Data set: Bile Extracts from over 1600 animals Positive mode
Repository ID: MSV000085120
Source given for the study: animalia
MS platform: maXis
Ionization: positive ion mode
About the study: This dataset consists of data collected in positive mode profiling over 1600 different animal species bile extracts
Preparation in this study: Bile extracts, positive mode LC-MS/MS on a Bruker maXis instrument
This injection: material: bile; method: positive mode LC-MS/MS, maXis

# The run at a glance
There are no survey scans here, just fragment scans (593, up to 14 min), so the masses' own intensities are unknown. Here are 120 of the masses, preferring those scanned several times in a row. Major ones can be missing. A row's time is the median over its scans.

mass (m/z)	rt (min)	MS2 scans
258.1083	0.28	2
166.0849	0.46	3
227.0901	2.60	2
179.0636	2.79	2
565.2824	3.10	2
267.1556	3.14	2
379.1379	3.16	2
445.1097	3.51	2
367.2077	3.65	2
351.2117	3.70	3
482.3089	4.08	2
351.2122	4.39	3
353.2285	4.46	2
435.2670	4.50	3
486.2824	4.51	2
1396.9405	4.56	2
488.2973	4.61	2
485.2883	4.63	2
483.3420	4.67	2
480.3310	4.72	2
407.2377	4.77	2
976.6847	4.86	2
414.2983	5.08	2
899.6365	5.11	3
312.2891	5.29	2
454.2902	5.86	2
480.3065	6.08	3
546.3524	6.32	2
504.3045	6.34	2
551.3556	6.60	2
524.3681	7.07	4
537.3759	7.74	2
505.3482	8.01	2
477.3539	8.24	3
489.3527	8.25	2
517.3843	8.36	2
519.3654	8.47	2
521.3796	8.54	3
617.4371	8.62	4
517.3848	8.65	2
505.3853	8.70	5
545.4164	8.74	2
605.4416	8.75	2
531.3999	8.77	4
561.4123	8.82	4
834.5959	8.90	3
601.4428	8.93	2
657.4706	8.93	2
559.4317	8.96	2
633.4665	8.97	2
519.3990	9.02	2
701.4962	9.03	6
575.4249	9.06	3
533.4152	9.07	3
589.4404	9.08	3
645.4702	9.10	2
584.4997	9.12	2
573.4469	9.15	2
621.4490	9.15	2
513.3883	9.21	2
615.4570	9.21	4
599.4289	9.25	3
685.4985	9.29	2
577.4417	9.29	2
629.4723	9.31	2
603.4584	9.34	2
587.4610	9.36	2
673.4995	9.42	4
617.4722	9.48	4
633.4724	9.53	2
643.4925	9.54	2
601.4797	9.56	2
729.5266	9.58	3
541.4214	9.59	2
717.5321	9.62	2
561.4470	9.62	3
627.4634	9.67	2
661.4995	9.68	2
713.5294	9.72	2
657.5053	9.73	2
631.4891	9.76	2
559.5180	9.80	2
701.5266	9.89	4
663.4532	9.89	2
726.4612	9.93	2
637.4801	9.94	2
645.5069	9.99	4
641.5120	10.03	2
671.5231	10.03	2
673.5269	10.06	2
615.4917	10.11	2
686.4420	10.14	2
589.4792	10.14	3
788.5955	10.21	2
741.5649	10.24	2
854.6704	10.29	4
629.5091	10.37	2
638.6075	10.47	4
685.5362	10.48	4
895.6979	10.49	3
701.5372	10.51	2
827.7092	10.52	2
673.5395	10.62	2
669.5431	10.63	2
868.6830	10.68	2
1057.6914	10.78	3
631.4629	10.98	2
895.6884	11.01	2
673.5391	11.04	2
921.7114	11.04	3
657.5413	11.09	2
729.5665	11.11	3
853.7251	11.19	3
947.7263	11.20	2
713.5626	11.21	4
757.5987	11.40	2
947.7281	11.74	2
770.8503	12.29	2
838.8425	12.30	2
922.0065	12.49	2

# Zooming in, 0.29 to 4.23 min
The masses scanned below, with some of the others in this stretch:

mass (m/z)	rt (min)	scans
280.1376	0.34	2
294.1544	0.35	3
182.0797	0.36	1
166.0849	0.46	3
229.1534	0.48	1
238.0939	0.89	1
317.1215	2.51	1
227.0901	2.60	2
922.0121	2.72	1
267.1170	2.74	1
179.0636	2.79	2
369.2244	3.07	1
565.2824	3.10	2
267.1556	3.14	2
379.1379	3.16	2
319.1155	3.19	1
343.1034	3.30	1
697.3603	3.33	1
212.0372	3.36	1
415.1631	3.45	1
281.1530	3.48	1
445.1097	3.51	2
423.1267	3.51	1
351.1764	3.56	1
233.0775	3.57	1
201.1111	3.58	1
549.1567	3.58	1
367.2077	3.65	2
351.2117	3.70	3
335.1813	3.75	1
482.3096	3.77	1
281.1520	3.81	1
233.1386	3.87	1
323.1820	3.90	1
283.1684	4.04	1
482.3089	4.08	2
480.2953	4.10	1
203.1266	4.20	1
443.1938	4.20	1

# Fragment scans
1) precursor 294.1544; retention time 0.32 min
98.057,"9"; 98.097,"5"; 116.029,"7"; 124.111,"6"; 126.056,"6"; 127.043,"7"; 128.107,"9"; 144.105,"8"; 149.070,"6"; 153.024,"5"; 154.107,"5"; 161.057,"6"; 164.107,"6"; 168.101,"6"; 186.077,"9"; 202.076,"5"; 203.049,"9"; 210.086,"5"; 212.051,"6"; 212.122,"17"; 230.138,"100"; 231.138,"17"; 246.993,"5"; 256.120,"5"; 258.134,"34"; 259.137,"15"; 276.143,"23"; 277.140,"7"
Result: Likely formula C12H23NO7 ([M+H]+, ion C12H24NO7+). Confidence 0.82.
Peaks:
98.097: C6H12N+
124.111: C8H14N+
126.056: C6H8NO2+
128.107: C7H14NO+
164.107: C10H14NO+
168.101: C9H14NO2+
230.138: C11H20NO4+ loss of CH2O2 + H2O
258.134: C12H20NO5+ loss of 2 H2O
276.143: C12H22NO6+ loss of H2O

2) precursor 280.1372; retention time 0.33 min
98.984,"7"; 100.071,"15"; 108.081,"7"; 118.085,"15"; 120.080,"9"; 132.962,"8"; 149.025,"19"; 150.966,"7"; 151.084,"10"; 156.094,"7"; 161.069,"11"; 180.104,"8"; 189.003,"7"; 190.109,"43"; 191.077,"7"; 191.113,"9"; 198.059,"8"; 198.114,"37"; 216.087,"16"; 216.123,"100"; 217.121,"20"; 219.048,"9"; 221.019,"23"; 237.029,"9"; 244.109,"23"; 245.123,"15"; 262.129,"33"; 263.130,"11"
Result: Likely formula C11H21NO7 ([M+H]+, ion C11H22NO7+). This scan alone may not settle the call. Confidence 0.74.
Structure candidates for C11H21NO7 [M+H]+, most likely first:
CC(C)C(NCC(=O)C(O)C(O)C(O)CO)C(=O)O 0.29
N-(1-Deoxy-1-fructosyl)valine, CC(C)C(NCC1(O)OC(CO)C(O)C1O)C(=O)O 0.07
N-(1-deoxy-fructopyranos-1-yl)-valine betaine, CC(C)C(NCC1(O)OCC(O)C(O)C1O)C(=O)O 0.05
something else 0.59
Peaks:
108.081: C7H10N+
118.085: C5H12NO2+
120.080: C8H10N+
198.059: C5H12NO7+ loss of C6H10
198.114: C10H16NO3+
216.087: C9H14NO5+
216.123: C10H18NO4+ loss of CH2O2 + H2O
262.129: C11H20NO6+ loss of H2O

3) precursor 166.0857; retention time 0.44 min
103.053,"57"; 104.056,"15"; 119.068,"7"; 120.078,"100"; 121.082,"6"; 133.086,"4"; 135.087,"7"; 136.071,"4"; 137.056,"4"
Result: Best ion formula, uncertain: C9H12NO2+. This scan alone may not settle the call.

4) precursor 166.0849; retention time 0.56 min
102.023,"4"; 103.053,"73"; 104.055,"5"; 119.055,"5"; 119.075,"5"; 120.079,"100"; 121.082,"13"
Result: Composition C9H12NO2+; not identified further. This scan alone may not settle the call.

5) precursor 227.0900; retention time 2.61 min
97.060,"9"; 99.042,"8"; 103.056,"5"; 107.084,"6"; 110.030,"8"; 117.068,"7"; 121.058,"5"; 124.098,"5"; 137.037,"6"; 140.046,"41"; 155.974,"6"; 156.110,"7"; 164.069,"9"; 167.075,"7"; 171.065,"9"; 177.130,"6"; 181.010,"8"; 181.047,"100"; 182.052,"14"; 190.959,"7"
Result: Composition C11H15O5+; not identified further. This scan alone may not settle the call. Much of the strong signal is not assigned to this ion.

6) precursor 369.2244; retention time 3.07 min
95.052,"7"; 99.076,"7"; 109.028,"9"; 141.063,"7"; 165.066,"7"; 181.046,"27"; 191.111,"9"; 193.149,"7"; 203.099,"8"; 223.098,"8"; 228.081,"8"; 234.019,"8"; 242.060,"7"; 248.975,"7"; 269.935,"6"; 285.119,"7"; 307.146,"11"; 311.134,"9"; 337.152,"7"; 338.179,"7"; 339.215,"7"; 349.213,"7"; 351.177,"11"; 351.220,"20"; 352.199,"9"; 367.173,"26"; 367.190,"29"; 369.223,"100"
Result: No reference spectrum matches. Formula: undetermined. Mass differences fit NH3 to 352.199, CH2O to 339.215.

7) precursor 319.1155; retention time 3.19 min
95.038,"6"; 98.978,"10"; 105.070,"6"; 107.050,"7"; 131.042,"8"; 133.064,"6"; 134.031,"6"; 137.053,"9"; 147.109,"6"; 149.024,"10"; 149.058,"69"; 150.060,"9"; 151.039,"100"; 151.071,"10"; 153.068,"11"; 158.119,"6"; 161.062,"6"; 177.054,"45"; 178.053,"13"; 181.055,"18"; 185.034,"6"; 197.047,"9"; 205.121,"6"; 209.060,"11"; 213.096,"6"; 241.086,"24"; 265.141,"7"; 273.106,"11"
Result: Best ion formula, uncertain: C17H19O6+. Confidence 0.54.
Peaks:
105.070: C8H9+
107.050: C7H7O+
133.064: C9H9O+
149.024: C8H5O3+
149.058: C9H9O2+
151.039: C8H7O3+
153.068: C12H9+
177.054: C10H9O3+
205.121: C13H17O2+
209.060: C14H9O2+
241.086: C15H13O3+ loss of C2H6O3

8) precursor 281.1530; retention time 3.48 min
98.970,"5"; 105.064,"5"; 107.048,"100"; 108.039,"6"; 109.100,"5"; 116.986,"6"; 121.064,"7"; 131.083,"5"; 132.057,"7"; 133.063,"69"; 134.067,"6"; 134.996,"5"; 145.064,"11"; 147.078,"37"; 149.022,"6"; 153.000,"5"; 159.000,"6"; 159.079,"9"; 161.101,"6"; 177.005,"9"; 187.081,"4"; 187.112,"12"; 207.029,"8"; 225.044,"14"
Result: Best ion formula, uncertain: C19H21O2+. The call may need more than this one scan. Confidence 0.64.
Peaks:
107.048: C7H7O+
109.100: C8H13+
121.064: C8H9O+
145.064: C10H9O+
159.079: C11H11O+
187.112: C13H15O+ loss of C6H6O

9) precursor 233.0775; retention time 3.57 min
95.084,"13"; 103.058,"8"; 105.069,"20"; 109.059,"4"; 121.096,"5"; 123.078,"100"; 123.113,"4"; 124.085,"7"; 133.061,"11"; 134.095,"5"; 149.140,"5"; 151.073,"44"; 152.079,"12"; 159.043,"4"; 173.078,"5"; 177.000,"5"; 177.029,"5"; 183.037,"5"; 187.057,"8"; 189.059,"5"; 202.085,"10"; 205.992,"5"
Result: Best ion formula, uncertain: C11H14NaO4+.

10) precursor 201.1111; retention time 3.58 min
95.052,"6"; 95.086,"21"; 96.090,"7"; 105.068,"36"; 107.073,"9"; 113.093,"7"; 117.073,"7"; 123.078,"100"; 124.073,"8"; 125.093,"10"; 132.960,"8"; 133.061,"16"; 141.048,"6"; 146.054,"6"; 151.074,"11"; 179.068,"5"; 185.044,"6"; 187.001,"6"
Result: Best ion formula, uncertain: C10H17O4+. Much of the strong signal is not assigned to this ion.

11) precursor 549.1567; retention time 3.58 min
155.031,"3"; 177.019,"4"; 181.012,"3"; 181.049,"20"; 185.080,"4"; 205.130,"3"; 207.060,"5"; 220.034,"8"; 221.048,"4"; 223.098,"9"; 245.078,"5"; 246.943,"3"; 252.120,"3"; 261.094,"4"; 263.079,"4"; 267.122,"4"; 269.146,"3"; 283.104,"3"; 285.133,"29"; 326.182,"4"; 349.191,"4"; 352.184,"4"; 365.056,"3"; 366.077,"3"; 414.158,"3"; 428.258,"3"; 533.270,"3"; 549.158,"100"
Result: Best ion formula, uncertain: C24H30NaO13+. Confidence 0.54.
Peaks:
155.031: C5H8NaO4+
177.019: C9H5O4+
181.012: C8H5O5+
181.049: C9H9O4+
185.080: C9H13O4+
223.098: C12H15O4+
261.094: C9H18NaO7+
283.104: C10H19O9+
285.133: C14H21O6+
549.158: C24H30NaO13+ precursor

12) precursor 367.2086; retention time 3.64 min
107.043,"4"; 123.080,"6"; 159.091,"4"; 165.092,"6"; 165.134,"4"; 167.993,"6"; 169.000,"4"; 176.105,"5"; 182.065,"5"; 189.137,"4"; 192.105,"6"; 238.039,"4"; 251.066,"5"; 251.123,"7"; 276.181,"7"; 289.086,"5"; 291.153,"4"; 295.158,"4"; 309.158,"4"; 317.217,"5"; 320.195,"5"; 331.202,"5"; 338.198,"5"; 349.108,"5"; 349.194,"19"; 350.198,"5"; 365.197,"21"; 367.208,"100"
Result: Best ion formula, uncertain: C20H31O6+. This scan alone may not settle the call.

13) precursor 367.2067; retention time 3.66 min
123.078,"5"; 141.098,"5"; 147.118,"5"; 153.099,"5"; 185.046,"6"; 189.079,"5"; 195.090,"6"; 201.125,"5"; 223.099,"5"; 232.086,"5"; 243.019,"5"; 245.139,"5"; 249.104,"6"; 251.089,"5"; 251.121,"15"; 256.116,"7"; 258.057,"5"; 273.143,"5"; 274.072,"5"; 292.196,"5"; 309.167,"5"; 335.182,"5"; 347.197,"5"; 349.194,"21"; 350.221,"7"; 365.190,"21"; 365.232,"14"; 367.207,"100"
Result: Best ion formula, uncertain: C20H31O6+. This scan alone may not settle the call.

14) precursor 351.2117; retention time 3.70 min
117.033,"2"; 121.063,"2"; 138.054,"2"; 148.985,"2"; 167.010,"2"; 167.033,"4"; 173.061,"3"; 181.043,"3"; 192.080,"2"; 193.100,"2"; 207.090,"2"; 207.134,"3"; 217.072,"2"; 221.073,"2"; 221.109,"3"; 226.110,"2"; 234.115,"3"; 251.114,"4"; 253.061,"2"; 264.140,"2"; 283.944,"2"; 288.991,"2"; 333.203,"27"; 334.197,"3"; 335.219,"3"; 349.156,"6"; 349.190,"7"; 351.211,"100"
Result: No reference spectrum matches. Tentative formulas, best first: C15H31N2O7+ 0.49. Mass differences fit H2O to 333.203.

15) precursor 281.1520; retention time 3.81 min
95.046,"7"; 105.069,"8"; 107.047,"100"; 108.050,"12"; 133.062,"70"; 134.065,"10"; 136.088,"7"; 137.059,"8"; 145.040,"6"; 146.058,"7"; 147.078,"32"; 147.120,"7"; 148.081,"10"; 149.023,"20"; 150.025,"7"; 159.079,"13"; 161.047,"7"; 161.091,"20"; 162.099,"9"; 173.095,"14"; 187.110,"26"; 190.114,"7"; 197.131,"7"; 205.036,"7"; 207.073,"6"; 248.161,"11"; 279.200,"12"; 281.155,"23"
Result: Best ion formula, uncertain: C19H21O2+. The call may need more than this one scan. Much of the strong signal is not assigned to this ion.

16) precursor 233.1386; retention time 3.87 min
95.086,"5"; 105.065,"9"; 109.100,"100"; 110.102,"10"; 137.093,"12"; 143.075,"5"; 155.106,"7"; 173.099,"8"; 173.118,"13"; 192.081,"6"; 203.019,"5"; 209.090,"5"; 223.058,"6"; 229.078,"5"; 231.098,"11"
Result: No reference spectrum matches. Tentative formulas, best first: C11H21O5+ 0.26. Mass differences fit C2H4O2 to 173.118.

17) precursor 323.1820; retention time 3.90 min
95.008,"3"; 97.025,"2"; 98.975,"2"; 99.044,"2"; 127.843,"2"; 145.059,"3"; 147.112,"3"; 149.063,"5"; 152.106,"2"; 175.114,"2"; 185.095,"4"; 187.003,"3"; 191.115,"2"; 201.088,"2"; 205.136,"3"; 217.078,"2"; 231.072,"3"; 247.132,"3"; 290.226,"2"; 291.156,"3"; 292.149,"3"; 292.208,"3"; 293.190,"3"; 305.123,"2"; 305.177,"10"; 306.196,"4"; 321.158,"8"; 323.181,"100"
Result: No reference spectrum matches. Formula: undetermined. Mass differences fit CH4O to 291.156. Low-mass fragments fit 145.059 C5H9N2O3+.

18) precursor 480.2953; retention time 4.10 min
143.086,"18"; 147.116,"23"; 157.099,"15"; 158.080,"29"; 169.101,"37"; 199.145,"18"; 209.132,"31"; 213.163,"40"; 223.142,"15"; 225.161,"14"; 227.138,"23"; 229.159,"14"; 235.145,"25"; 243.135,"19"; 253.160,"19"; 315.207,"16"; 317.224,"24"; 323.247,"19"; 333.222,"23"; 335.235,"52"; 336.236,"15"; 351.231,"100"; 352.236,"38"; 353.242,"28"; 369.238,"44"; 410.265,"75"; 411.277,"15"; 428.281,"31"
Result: Likely formula C26H41NO7 ([M+H]+, ion C26H42NO7+). This scan alone may not settle the call. Confidence 0.81.
Peaks:
143.086: C11H11+
147.116: C11H15+
157.099: C12H13+
158.080: C7H12NO3+
169.101: C13H13+
209.132: C16H17+
213.163: C16H21+
229.159: C16H21O+
243.135: C16H19O2+
253.160: C18H21O+
315.207: C24H27+
317.224: C24H29+
333.222: C24H29O+
335.235: C24H31O+
351.231: C24H31O2+
369.238: C24H33O3+

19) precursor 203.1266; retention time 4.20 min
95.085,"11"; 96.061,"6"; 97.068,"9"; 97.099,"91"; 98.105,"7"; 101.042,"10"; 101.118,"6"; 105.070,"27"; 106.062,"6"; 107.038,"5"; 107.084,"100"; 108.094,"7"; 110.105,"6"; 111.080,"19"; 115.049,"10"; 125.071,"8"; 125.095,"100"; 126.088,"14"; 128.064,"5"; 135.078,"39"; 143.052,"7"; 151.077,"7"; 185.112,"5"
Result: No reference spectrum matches. Formula: undetermined.

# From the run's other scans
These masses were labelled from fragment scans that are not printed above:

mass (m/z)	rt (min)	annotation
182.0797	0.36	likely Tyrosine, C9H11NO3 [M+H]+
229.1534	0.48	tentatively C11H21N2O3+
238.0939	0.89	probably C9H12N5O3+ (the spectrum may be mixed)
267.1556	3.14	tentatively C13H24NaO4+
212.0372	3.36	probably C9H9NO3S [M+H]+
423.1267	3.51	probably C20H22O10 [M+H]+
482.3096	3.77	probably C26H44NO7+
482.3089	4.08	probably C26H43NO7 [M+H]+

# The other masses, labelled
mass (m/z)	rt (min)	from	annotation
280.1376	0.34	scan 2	probably C11H21NO7 [M+H]+
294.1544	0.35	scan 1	probably C12H23NO7 [M+H]+
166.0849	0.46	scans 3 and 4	tentatively C9H12NO2+
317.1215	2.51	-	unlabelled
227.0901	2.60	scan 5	probably C11H15O5+ (the spectrum may be mixed)
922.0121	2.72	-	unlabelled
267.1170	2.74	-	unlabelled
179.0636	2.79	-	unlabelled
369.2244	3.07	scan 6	unlabelled
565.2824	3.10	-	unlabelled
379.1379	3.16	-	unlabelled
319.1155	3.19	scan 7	tentatively C17H19O6+
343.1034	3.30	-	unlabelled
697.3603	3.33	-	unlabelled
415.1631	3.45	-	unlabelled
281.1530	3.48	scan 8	tentatively C19H21O2+
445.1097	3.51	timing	probably [M+Na]+ of the molecule that gives 423.1267 (C20H22O10)
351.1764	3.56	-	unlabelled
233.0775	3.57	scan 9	tentatively C11H14NaO4+
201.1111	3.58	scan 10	tentatively C10H17O4+ (the spectrum may be mixed)
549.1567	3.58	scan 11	tentatively C24H30NaO13+
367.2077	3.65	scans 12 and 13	tentatively C20H31O6+
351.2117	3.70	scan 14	unlabelled
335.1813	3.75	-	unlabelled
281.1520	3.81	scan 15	tentatively C19H21O2+ (the spectrum may be mixed)
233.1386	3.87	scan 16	unlabelled
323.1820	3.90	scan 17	unlabelled
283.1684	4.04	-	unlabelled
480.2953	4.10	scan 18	probably C26H41NO7 [M+H]+
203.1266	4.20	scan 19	unlabelled
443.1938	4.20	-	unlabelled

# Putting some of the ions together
- At 3.51 min, 2 masses probably come from one molecule, C20H22O10: 423.1267 [M+H]+ and 445.1097 [M+Na]+.